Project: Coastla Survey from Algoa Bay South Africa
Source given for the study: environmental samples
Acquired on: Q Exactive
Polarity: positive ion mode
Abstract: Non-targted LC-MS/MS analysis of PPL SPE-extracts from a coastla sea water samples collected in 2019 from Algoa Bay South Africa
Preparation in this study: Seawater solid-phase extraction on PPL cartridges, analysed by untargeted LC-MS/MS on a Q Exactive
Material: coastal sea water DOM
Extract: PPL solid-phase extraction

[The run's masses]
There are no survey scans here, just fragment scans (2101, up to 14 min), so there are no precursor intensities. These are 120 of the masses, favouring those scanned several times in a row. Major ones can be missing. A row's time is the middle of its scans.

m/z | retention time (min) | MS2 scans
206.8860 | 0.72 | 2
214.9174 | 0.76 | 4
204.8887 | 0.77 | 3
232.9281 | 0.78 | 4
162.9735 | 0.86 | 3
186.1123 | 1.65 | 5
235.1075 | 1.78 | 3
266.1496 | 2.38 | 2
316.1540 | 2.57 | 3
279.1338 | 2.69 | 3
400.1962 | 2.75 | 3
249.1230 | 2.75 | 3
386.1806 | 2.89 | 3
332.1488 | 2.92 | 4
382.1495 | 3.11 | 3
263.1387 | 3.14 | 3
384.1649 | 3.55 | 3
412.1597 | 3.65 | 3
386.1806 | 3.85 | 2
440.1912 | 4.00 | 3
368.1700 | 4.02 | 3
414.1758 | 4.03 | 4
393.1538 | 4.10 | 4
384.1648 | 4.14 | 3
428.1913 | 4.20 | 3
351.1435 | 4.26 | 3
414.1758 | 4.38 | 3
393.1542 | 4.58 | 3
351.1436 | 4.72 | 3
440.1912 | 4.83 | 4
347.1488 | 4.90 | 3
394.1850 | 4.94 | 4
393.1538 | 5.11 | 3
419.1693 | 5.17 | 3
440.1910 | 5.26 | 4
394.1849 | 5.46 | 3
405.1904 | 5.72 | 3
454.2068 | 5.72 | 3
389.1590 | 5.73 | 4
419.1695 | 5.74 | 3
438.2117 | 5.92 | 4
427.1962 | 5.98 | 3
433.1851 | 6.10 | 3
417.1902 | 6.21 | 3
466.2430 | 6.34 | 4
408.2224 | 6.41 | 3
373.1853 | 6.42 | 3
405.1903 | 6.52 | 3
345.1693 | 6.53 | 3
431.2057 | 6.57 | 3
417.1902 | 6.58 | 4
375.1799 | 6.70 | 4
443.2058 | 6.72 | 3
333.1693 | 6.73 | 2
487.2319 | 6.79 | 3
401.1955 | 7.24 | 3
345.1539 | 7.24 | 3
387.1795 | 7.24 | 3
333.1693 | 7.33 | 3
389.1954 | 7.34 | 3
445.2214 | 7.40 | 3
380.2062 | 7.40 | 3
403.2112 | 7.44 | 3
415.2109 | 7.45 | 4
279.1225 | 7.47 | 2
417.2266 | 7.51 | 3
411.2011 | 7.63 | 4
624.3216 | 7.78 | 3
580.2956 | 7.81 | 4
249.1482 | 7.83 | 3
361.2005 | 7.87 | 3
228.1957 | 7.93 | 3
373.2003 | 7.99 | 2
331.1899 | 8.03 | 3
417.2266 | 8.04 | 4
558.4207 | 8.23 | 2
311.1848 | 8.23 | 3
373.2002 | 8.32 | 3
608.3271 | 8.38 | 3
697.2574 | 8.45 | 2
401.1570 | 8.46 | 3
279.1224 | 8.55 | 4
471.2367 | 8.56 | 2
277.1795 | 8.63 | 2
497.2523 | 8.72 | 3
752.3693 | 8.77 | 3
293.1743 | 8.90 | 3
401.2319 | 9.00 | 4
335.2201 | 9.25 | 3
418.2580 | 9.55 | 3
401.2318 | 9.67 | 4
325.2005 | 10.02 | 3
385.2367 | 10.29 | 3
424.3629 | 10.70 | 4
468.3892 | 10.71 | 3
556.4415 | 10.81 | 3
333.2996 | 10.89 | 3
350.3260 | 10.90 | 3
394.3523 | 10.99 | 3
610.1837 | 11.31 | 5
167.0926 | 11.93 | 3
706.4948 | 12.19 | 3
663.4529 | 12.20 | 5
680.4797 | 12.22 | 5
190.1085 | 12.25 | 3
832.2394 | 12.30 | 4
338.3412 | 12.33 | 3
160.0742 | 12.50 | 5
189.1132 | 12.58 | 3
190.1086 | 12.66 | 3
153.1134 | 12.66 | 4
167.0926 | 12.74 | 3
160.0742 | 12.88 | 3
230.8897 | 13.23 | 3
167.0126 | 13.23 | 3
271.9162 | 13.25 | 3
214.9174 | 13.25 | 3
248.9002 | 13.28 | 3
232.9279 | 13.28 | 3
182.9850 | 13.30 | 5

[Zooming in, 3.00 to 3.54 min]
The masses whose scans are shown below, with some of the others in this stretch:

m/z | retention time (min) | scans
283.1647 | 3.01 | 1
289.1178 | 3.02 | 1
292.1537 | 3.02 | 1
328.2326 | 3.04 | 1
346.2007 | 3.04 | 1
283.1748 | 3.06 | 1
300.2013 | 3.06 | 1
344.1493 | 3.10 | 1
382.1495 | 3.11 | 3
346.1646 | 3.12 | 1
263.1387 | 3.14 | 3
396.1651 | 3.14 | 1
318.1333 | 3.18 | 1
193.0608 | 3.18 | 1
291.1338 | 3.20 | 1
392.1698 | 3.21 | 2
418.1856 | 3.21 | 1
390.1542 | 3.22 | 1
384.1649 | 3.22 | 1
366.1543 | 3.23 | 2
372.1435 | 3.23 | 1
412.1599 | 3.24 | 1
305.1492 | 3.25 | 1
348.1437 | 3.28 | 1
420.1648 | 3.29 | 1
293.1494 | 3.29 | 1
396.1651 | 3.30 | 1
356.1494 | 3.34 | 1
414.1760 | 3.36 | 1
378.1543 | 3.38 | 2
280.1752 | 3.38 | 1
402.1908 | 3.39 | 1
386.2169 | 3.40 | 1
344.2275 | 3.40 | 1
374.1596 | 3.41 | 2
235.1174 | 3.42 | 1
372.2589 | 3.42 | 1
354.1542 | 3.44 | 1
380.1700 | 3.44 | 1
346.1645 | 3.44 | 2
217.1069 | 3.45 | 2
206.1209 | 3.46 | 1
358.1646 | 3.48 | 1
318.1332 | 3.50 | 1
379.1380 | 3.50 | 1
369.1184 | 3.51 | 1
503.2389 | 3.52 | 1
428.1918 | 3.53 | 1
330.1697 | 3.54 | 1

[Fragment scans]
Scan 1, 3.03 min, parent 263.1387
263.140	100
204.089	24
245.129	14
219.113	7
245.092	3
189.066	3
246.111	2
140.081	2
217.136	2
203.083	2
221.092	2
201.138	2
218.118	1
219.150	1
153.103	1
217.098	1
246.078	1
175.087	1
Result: Ion formula C14H19N2O3+; adduct and structure open. (p = 0.96).
Peak assignments:
  153.103 = C8H13N2O+
  175.087 = C10H11N2O+ (C4H8O2 lost)
  189.066 = C10H9N2O2+ (C4H10O lost)
  201.138 = C13H17N2+ (CH2O3 lost)
  203.083 = C11H11N2O2+ (C3H8O lost)
  204.089 = C11H12N2O2+•
  217.098 = C12H13N2O2+ (C2H6O lost)
  218.118 = C13H16NO2+ (CH3NO lost)
  219.113 = C12H15N2O2+ (C2H4O lost)
  219.150 = C13H19N2O+ (CO2 lost)
  221.092 = C11H13N2O3+ (C3H6 lost)
  245.129 = C14H17N2O2+ (H2O lost)
  263.140 = C14H19N2O3+ precursor

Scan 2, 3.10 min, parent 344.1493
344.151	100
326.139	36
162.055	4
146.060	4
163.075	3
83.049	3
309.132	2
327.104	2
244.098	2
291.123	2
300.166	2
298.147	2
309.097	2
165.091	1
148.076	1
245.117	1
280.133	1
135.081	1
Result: Best ion formula, uncertain: C19H22NO5+. (p = 0.79).
Peak assignments:
  83.049 = C5H7O+
  146.060 = C9H8NO+
  162.055 = C9H8NO2+
  163.075 = C10H11O2+
  165.091 = C10H13O2+
  244.098 = C14H14NO3+
  291.123 = C16H19O5+ (C3H3N lost)
  326.139 = C19H20NO4+ (H2O lost)
  344.151 = C19H22NO5+ precursor

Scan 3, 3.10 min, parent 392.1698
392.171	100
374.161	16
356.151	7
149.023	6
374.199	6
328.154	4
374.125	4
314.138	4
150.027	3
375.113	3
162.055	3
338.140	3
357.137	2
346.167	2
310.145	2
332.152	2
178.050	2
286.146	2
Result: Ion formula C20H26NO7+; adduct and structure open. (p = 0.98).
Peak assignments:
  149.023 = C8H5O3+
  162.055 = C9H8NO2+
  178.050 = C9H8NO3+
  310.145 = C19H20NO3+
  314.138 = C18H20NO4+ (C2H6O3 lost)
  328.154 = C19H22NO4+ (CH2O2 + H2O lost)
  338.140 = C20H20NO4+ (3 H2O lost)
  356.151 = C20H22NO5+ (2 H2O lost)
  374.161 = C20H24NO6+ (H2O lost)
  392.171 = C20H26NO7+ precursor

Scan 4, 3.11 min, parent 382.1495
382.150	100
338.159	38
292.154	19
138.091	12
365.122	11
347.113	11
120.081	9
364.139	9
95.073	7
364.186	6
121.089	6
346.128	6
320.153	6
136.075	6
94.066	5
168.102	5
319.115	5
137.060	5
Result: Ion formula C18H24NO8+; adduct and structure open. (p = 0.99).
Peak assignments:
  94.066 = C6H8N+
  120.081 = C8H10N+
  121.089 = C8H11N+•
  136.075 = C8H10NO+
  137.060 = C8H9O2+
  138.091 = C8H12NO+
  168.102 = C9H14NO2+
  292.154 = C16H22NO4+ (C2H2O4 lost)
  338.159 = C17H24NO6+ (CO2 lost)
  347.113 = C18H19O7+ (H2O + NH3 lost)
  364.139 = C18H22NO7+ (H2O lost)
  382.150 = C18H24NO8+ precursor

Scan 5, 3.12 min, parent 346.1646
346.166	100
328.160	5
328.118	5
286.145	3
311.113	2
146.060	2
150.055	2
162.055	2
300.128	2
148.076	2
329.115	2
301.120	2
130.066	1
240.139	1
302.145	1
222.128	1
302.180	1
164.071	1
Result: C19H24NO5+; most likely C19H23NO5 as [M+H]+. No structure assigned.

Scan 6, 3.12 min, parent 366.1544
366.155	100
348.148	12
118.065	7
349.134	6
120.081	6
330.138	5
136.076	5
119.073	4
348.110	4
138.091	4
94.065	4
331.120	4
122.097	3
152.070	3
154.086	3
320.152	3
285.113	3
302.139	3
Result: C18H24NO7+; most likely C18H23NO7 as [M+H]+. No structure assigned. (p = 0.77).
Structure candidates for C18H23NO7 [M+H]+, most likely first:
  Erucifoline N-oxide, CC=C1CC2(CO)OC2(C)C(=O)OCC2=CC[N+]3([O-])CCC(OC1=O)C23 0.05
  Riddelliine N-oxide, C=C1CC(=CC)C(=O)OC2CC[N+]3([O-])CC=C(COC(=O)C1(O)CO)C23 0.04
  C=C1CC(=CC)C(=O)OC2CCN3C(O)C=C(COC(=O)C1(O)CO)C23 0.03
  something else 0.88
Peak assignments:
  94.065 = C6H8N+
  118.065 = C8H8N+
  119.073 = C8H9N+•
  120.081 = C8H10N+
  122.097 = C8H12N+
  136.076 = C8H10NO+
  138.091 = C8H12NO+
  152.070 = C8H10NO2+
  154.086 = C8H12NO2+
  285.113 = C17H17O4+
  302.139 = C17H20NO4+ (CH2O2 + H2O lost)
  366.155 = C18H24NO7+ precursor

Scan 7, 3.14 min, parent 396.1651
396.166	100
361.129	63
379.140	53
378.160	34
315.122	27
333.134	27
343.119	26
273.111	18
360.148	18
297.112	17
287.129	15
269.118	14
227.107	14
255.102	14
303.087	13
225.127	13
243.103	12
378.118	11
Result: C19H26NO8+; most likely C19H22O8 as [M+NH4]+. No structure assigned. (p = 0.90).
Peak assignments:
  225.127 = C16H17O+
  227.107 = C15H15O2+
  243.103 = C15H15O3+
  255.102 = C16H15O3+
  269.118 = C17H17O3+
  287.129 = C17H19O4+
  297.112 = C18H17O4+
  303.087 = C16H15O6+
  333.134 = C18H21O6+ (CH5NO2 lost)
  343.119 = C19H19O6+ (2 H2O + NH3 lost)
  361.129 = C19H21O7+ (H2O + NH3 lost)
  379.140 = C19H23O8+ (NH3 lost)
  396.166 = C19H26NO8+ precursor

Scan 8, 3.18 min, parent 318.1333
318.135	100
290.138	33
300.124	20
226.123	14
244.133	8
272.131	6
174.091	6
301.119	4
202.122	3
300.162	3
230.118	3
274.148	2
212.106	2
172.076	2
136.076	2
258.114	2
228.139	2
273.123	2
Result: C17H20NO5+; most likely C17H19NO5 as [M+H]+. No structure assigned. (p = 0.84).
Peak assignments:
  136.076 = C8H10NO+
  172.076 = C11H10NO+
  174.091 = C11H12NO+
  202.122 = C13H16NO+
  226.123 = C15H16NO+ (C2H4O4 lost)
  228.139 = C15H18NO+ (C2H2O4 lost)
  230.118 = C14H16NO2+ (C3H4O3 lost)
  290.138 = C16H20NO4+ (CO lost)
  300.124 = C17H18NO4+ (H2O lost)
  318.135 = C17H20NO5+ precursor

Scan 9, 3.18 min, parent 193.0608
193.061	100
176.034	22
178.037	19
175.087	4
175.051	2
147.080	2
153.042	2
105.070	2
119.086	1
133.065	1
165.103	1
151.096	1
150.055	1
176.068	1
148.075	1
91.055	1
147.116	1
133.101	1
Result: C9H9N2O3+; most likely C9H8N2O3 as [M+H]+. No structure assigned. (p = 0.95).
Structure candidates for C9H8N2O3 [M+H]+, most likely first:
  8-methoxy-1H-quinazoline-2,4-dione, COc1cccc2c(=O)[nH]c(=O)[nH]c12 0.14
  5-methoxy-1H-quinazoline-2,4-dione, COc1cccc2[nH]c(=O)[nH]c(=O)c12 0.08
  something else 0.78
Peak assignments:
  91.055 = C7H7+
  105.070 = C8H9+ (CN2O3 lost)
  150.055 = C8H8NO2+ (HNCO lost)
  175.051 = C9H7N2O2+ (H2O lost)
  176.034 = C9H6NO3+ (NH3 lost)
  178.037 = C8H6N2O3+•
  193.061 = C9H9N2O3+ precursor

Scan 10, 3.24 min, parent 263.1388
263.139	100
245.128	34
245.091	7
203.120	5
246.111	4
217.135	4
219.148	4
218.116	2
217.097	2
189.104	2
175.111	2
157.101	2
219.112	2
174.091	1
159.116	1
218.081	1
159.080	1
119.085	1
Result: Ion formula C14H19N2O3+; adduct and structure open. This scan alone may not settle the call.

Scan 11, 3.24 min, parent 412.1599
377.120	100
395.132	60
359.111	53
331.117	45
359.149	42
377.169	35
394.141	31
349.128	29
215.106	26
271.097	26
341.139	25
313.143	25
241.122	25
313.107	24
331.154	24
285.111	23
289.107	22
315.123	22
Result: C19H26NO9+; most likely C19H22O9 as [M+NH4]+. No structure assigned. This scan alone may not settle the call. (p = 0.86).
Peak assignments:
  215.106 = C14H15O2+
  241.122 = C16H17O2+
  271.097 = C16H15O4+
  289.107 = C16H17O5+
  313.107 = C18H17O5+
  315.123 = C18H19O5+
  331.117 = C18H19O6+
  349.128 = C18H21O7+ (CH5NO2 lost)

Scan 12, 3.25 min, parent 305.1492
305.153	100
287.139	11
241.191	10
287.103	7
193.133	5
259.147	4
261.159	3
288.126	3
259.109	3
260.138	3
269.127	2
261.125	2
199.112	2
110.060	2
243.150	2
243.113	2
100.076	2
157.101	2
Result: Mass differences fit H2O to 287.139, CO2 to 261.159, C2H6O to 259.109. Low-mass fragments fit 157.101 C12H13+, 110.060 C6H8NO+, 100.076 C5H10NO+. Formula: undetermined. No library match.

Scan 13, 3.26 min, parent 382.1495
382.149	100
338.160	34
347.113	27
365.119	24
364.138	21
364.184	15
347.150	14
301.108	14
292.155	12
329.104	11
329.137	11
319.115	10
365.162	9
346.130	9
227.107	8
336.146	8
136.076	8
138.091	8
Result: C18H24NO8+; most likely C18H23NO8 as [M+H]+. No structure assigned. This scan alone may not settle the call. (p = 0.77).
Peak assignments:
  136.076 = C8H10NO+
  138.091 = C8H12NO+
  227.107 = C15H15O2+
  292.155 = C16H22NO4+ (C2H2O4 lost)
  301.108 = C17H17O5+
  338.160 = C17H24NO6+ (CO2 lost)
  347.113 = C18H19O7+ (H2O + NH3 lost)
  382.149 = C18H24NO8+ precursor

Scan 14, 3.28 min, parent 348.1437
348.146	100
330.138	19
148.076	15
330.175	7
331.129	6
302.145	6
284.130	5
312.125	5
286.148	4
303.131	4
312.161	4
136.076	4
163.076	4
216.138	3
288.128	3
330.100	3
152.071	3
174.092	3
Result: Elutes with scan 6, and the two masses fit one molecule, C18H23NO7, as [M+H]+ there and [M+H-H2O]+ here. So this ion is probably C18H22NO6+.

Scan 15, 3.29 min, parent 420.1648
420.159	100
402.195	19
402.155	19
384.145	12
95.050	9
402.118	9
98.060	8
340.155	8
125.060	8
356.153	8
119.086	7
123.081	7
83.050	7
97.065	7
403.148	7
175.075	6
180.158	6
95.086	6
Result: Mass differences fit H2O to 402.155, 2 H2O to 384.145. Low-mass fragments fit 125.060 C7H9O2+, 123.081 C8H11O+, 98.060 C5H8NO+, 97.065 C6H9O+, 95.086 C7H11+, 95.050 C6H7O+. Formula: undetermined. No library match.

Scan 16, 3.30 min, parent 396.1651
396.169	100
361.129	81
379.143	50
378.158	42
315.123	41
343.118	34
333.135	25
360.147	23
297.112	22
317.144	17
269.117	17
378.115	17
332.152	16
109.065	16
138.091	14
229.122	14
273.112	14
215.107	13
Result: Mass differences fit H2O + NH3 to 361.129. Low-mass fragments fit 138.091 C8H12NO+, 109.065 C7H9O+. Formula: undetermined. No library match.

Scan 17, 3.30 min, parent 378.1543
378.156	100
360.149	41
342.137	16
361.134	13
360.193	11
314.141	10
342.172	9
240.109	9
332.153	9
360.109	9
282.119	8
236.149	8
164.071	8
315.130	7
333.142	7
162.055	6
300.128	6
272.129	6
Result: Best ion formula, uncertain: C19H24NO7+.

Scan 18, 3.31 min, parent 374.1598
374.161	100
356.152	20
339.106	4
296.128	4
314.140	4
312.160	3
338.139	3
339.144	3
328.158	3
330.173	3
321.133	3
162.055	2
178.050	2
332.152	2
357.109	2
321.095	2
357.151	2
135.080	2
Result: Best ion formula, uncertain: C20H24NO6+. This scan alone may not settle the call.

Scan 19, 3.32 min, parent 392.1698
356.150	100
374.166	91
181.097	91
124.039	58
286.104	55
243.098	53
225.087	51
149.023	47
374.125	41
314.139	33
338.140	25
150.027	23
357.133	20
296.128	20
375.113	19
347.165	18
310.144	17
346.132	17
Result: Mass differences fit H2O + NH3 to 357.133, 2 H2O to 356.150. Low-mass fragments fit 149.023 C8H5O3+, 124.039 C6H6NO2+. Commonly read as 149.023 (phthalate), though other structures fit. Formula: undetermined. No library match.

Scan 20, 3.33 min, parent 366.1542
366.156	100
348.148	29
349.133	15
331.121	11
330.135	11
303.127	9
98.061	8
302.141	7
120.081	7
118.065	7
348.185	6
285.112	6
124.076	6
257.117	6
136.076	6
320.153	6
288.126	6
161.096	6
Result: Best ion formula, uncertain: C18H24NO7+. (p = 0.82).
Peak assignments:
  98.061 = C5H8NO+
  118.065 = C8H8N+
  120.081 = C8H10N+
  124.076 = C7H10NO+
  136.076 = C8H10NO+
  161.096 = C11H13O+
  257.117 = C16H17O3+
  285.112 = C17H17O4+
  330.135 = C18H20NO5+ (2 H2O lost)
  366.156 = C18H24NO7+ precursor

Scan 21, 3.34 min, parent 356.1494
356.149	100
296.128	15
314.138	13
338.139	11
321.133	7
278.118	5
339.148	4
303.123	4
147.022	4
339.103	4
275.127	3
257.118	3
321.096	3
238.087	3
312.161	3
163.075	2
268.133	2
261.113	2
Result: Best ion formula, uncertain: C20H22NO5+. This ion alone may not settle the call. (p = 0.81).
Peak assignments:
  163.075 = C10H11O2+
  238.087 = C15H12NO2+
  257.118 = C16H17O3+ (C4H5NO2 lost)
  261.113 = C15H17O4+ (C5H5NO lost)
  268.133 = C17H18NO2+ (C3H4O3 lost)
  275.127 = C16H19O4+ (C4H3NO lost)
  278.118 = C18H16NO2+ (C2H6O3 lost)
  303.123 = C17H19O5+ (C3H3N lost)
  314.138 = C18H20NO4+ (C2H2O lost)
  338.139 = C20H20NO4+ (H2O lost)
  339.148 = C20H21NO4+•
  356.149 = C20H22NO5+ precursor

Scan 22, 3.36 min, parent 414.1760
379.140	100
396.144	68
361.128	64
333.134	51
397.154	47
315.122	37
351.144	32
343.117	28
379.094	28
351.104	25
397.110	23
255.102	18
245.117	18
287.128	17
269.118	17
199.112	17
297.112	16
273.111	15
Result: C19H28NO9+; most likely C19H24O9 as [M+NH4]+. No structure assigned. (p = 0.93).
Peak assignments:
  199.112 = C14H15O+
  245.117 = C15H17O3+
  255.102 = C16H15O3+
  269.118 = C17H17O3+
  287.128 = C17H19O4+
  297.112 = C18H17O4+
  315.122 = C18H19O5+
  333.134 = C18H21O6+
  343.117 = C19H19O6+
  351.144 = C18H23O7+ (CH5NO2 lost)
  361.128 = C19H21O7+ (2 H2O + NH3 lost)
  379.140 = C19H23O8+ (H2O + NH3 lost)

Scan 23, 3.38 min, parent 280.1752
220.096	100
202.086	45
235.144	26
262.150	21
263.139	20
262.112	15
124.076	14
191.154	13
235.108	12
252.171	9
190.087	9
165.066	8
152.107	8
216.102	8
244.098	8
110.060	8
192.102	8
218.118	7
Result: Best ion formula, uncertain: C12H26NO6+. This spectrum alone may not be enough to confirm it.

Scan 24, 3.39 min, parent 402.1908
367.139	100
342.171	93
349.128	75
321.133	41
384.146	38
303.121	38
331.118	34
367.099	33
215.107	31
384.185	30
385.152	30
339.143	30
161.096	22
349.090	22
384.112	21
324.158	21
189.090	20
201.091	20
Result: Best ion formula, uncertain: C22H28NO6+. This scan alone may not settle the call. (p = 0.86).
Peak assignments:
  161.096 = C11H13O+
  189.090 = C12H13O2+
  201.091 = C13H13O2+
  215.107 = C14H15O2+
  321.133 = C17H21O6+ (C5H7N lost)
  324.158 = C17H24O6+•
  331.118 = C18H19O6+ (C4H9N lost)
  342.171 = C20H24NO4+ (C2H4O2 lost)

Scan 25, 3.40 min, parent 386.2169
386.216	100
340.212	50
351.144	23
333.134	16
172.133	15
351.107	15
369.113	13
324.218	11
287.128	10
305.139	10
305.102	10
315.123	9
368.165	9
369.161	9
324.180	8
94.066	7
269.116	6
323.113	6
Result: Mass differences fit CH2O2 to 340.212. Low-mass fragments fit 172.133 C9H18NO2+, 94.066 C6H8N+. Formula: undetermined. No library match.

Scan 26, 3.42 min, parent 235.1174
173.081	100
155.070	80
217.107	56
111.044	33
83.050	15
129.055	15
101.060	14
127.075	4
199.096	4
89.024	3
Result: Tentatively 6-[2-(2-hydroxyethoxy)ethoxy]-6-oxohexanoic acid, O=C(O)CCCCC(=O)OCCOCCO (C10H18O6, [M+H]+). (p = 0.53). Likely class: Hydroxy acids and derivatives.
Structure candidates for C10H18O6 [M+H]+, most likely first:
  6-[2-(2-hydroxyethoxy)ethoxy]-6-oxohexanoic acid, O=C(O)CCCCC(=O)OCCOCCO 0.53
  bis(2-hydroxyethyl) hexanedioate, O=C(CCCCC(=O)OCCO)OCCO 0.18
  something else 0.29
Peak assignments:
  83.050 = C5H7O+
  101.060 = C5H9O2+
  111.044 = C6H7O2+
  127.075 = C7H11O2+
  129.055 = C6H9O3+
  155.070 = C8H11O3+
  173.081 = C8H13O4+ (C2H6O2 lost)
  199.096 = C10H15O4+ (2 H2O lost)
  217.107 = C10H17O5+ (H2O lost)

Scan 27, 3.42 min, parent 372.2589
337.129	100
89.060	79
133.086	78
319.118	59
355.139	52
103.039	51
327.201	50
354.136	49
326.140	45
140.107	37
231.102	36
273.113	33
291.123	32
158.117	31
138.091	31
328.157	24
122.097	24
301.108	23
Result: Ion formula C16H38NO8+; adduct and structure open. This scan alone may not settle the call.

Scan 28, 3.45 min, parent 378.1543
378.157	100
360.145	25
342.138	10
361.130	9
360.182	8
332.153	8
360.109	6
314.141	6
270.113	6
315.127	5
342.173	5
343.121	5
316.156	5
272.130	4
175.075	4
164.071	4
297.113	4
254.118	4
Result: C19H24NO7+; most likely C19H23NO7 as [M+H]+. No structure assigned. (p = 0.74).
Peak assignments:
  164.071 = C9H10NO2+
  175.075 = C11H11O2+
  254.118 = C16H16NO2+
  270.113 = C16H16NO3+
  297.113 = C18H17O4+
  360.145 = C19H22NO6+ (H2O lost)
  378.157 = C19H24NO7+ precursor

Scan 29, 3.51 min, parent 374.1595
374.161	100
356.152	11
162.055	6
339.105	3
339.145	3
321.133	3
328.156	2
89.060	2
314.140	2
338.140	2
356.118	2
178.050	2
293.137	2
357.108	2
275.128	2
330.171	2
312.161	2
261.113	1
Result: Best ion formula, uncertain: C20H24NO6+. (p = 0.68).
Peak assignments:
  89.060 = C4H9O2+
  162.055 = C9H8NO2+
  178.050 = C9H8NO3+
  261.113 = C15H17O4+
  275.128 = C16H19O4+ (C4H5NO2 lost)
  321.133 = C17H21O6+ (C3H3N lost)
  328.156 = C19H22NO4+ (CH2O2 lost)
  330.171 = C19H24NO4+ (CO2 lost)
  338.140 = C20H20NO4+ (2 H2O lost)
  374.161 = C20H24NO6+ precursor

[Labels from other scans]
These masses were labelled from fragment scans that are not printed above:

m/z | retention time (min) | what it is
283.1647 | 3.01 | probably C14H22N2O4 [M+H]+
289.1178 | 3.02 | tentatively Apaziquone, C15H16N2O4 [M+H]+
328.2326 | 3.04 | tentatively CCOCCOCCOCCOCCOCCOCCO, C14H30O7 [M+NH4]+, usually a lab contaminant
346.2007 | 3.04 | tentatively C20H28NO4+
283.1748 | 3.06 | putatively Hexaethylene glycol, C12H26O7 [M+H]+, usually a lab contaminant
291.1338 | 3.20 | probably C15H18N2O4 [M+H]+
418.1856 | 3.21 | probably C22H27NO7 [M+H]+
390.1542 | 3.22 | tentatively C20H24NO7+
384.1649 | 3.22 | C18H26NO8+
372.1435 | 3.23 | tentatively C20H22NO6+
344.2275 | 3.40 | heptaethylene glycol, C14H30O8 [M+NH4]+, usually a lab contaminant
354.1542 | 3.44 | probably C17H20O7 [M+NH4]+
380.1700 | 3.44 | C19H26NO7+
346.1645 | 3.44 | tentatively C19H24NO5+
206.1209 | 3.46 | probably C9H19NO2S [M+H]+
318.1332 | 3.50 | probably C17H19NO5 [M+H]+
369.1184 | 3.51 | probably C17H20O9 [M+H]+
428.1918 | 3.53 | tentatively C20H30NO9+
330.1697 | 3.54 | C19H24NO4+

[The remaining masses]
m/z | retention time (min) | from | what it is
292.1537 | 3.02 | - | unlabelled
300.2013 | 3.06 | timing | probably [M+NH4]+ of the molecule that gives 283.1748 (putatively Hexaethylene glycol), usually a lab contaminant
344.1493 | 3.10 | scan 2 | tentatively C19H22NO5+
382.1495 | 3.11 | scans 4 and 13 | probably C18H23NO8 [M+H]+
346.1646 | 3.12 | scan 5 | probably C19H23NO5 [M+H]+
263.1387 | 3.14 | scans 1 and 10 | C14H19N2O3+
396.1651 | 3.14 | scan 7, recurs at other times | probably C19H22O8 [M+NH4]+ (perhaps background, or a peak's tail)
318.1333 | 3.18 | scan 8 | probably C17H19NO5 [M+H]+
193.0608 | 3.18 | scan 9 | probably C9H8N2O3 [M+H]+
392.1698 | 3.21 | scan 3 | C20H26NO7+
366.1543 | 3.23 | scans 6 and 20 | probably C18H23NO7 [M+H]+
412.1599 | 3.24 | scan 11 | probably C19H22O9 [M+NH4]+
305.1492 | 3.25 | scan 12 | unlabelled
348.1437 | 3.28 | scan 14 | tentatively C18H22NO6+
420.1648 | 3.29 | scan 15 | unlabelled
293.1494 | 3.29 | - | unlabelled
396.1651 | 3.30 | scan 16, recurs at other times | unlabelled (perhaps background, or a peak's tail)
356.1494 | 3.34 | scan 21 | tentatively C20H22NO5+
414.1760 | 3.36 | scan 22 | probably C19H24O9 [M+NH4]+
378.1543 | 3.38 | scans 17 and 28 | probably C19H23NO7 [M+H]+
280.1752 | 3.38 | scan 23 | tentatively C12H26NO6+
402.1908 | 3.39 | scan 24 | tentatively C22H28NO6+
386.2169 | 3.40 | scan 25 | unlabelled
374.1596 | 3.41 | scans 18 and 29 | tentatively C20H24NO6+
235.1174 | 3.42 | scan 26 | tentatively 6-[2-(2-hydroxyethoxy)ethoxy]-6-oxohexanoic acid, C10H18O6 [M+H]+, usually a lab contaminant
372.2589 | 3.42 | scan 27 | probably C16H38NO8+
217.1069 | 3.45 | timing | probably [M+H-H2O]+ of the molecule that gives 235.1174 (C10H18O6), usually a lab contaminant
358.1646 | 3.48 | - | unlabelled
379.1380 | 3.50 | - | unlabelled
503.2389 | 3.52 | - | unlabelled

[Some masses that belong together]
- At 3.06 min, 2 masses probably come from one molecule, putatively Hexaethylene glycol (C12H26O7), usually a lab contaminant: 283.1748 [M+H]+ and 300.2013 [M+NH4]+.
- At 3.42 min, 2 masses probably come from one molecule, tentatively 6-[2-(2-hydroxyethoxy)ethoxy]-6-oxohexanoic acid (C10H18O6), usually a lab contaminant: 235.1174 [M+H]+ and 217.1069 [M+H-H2O]+.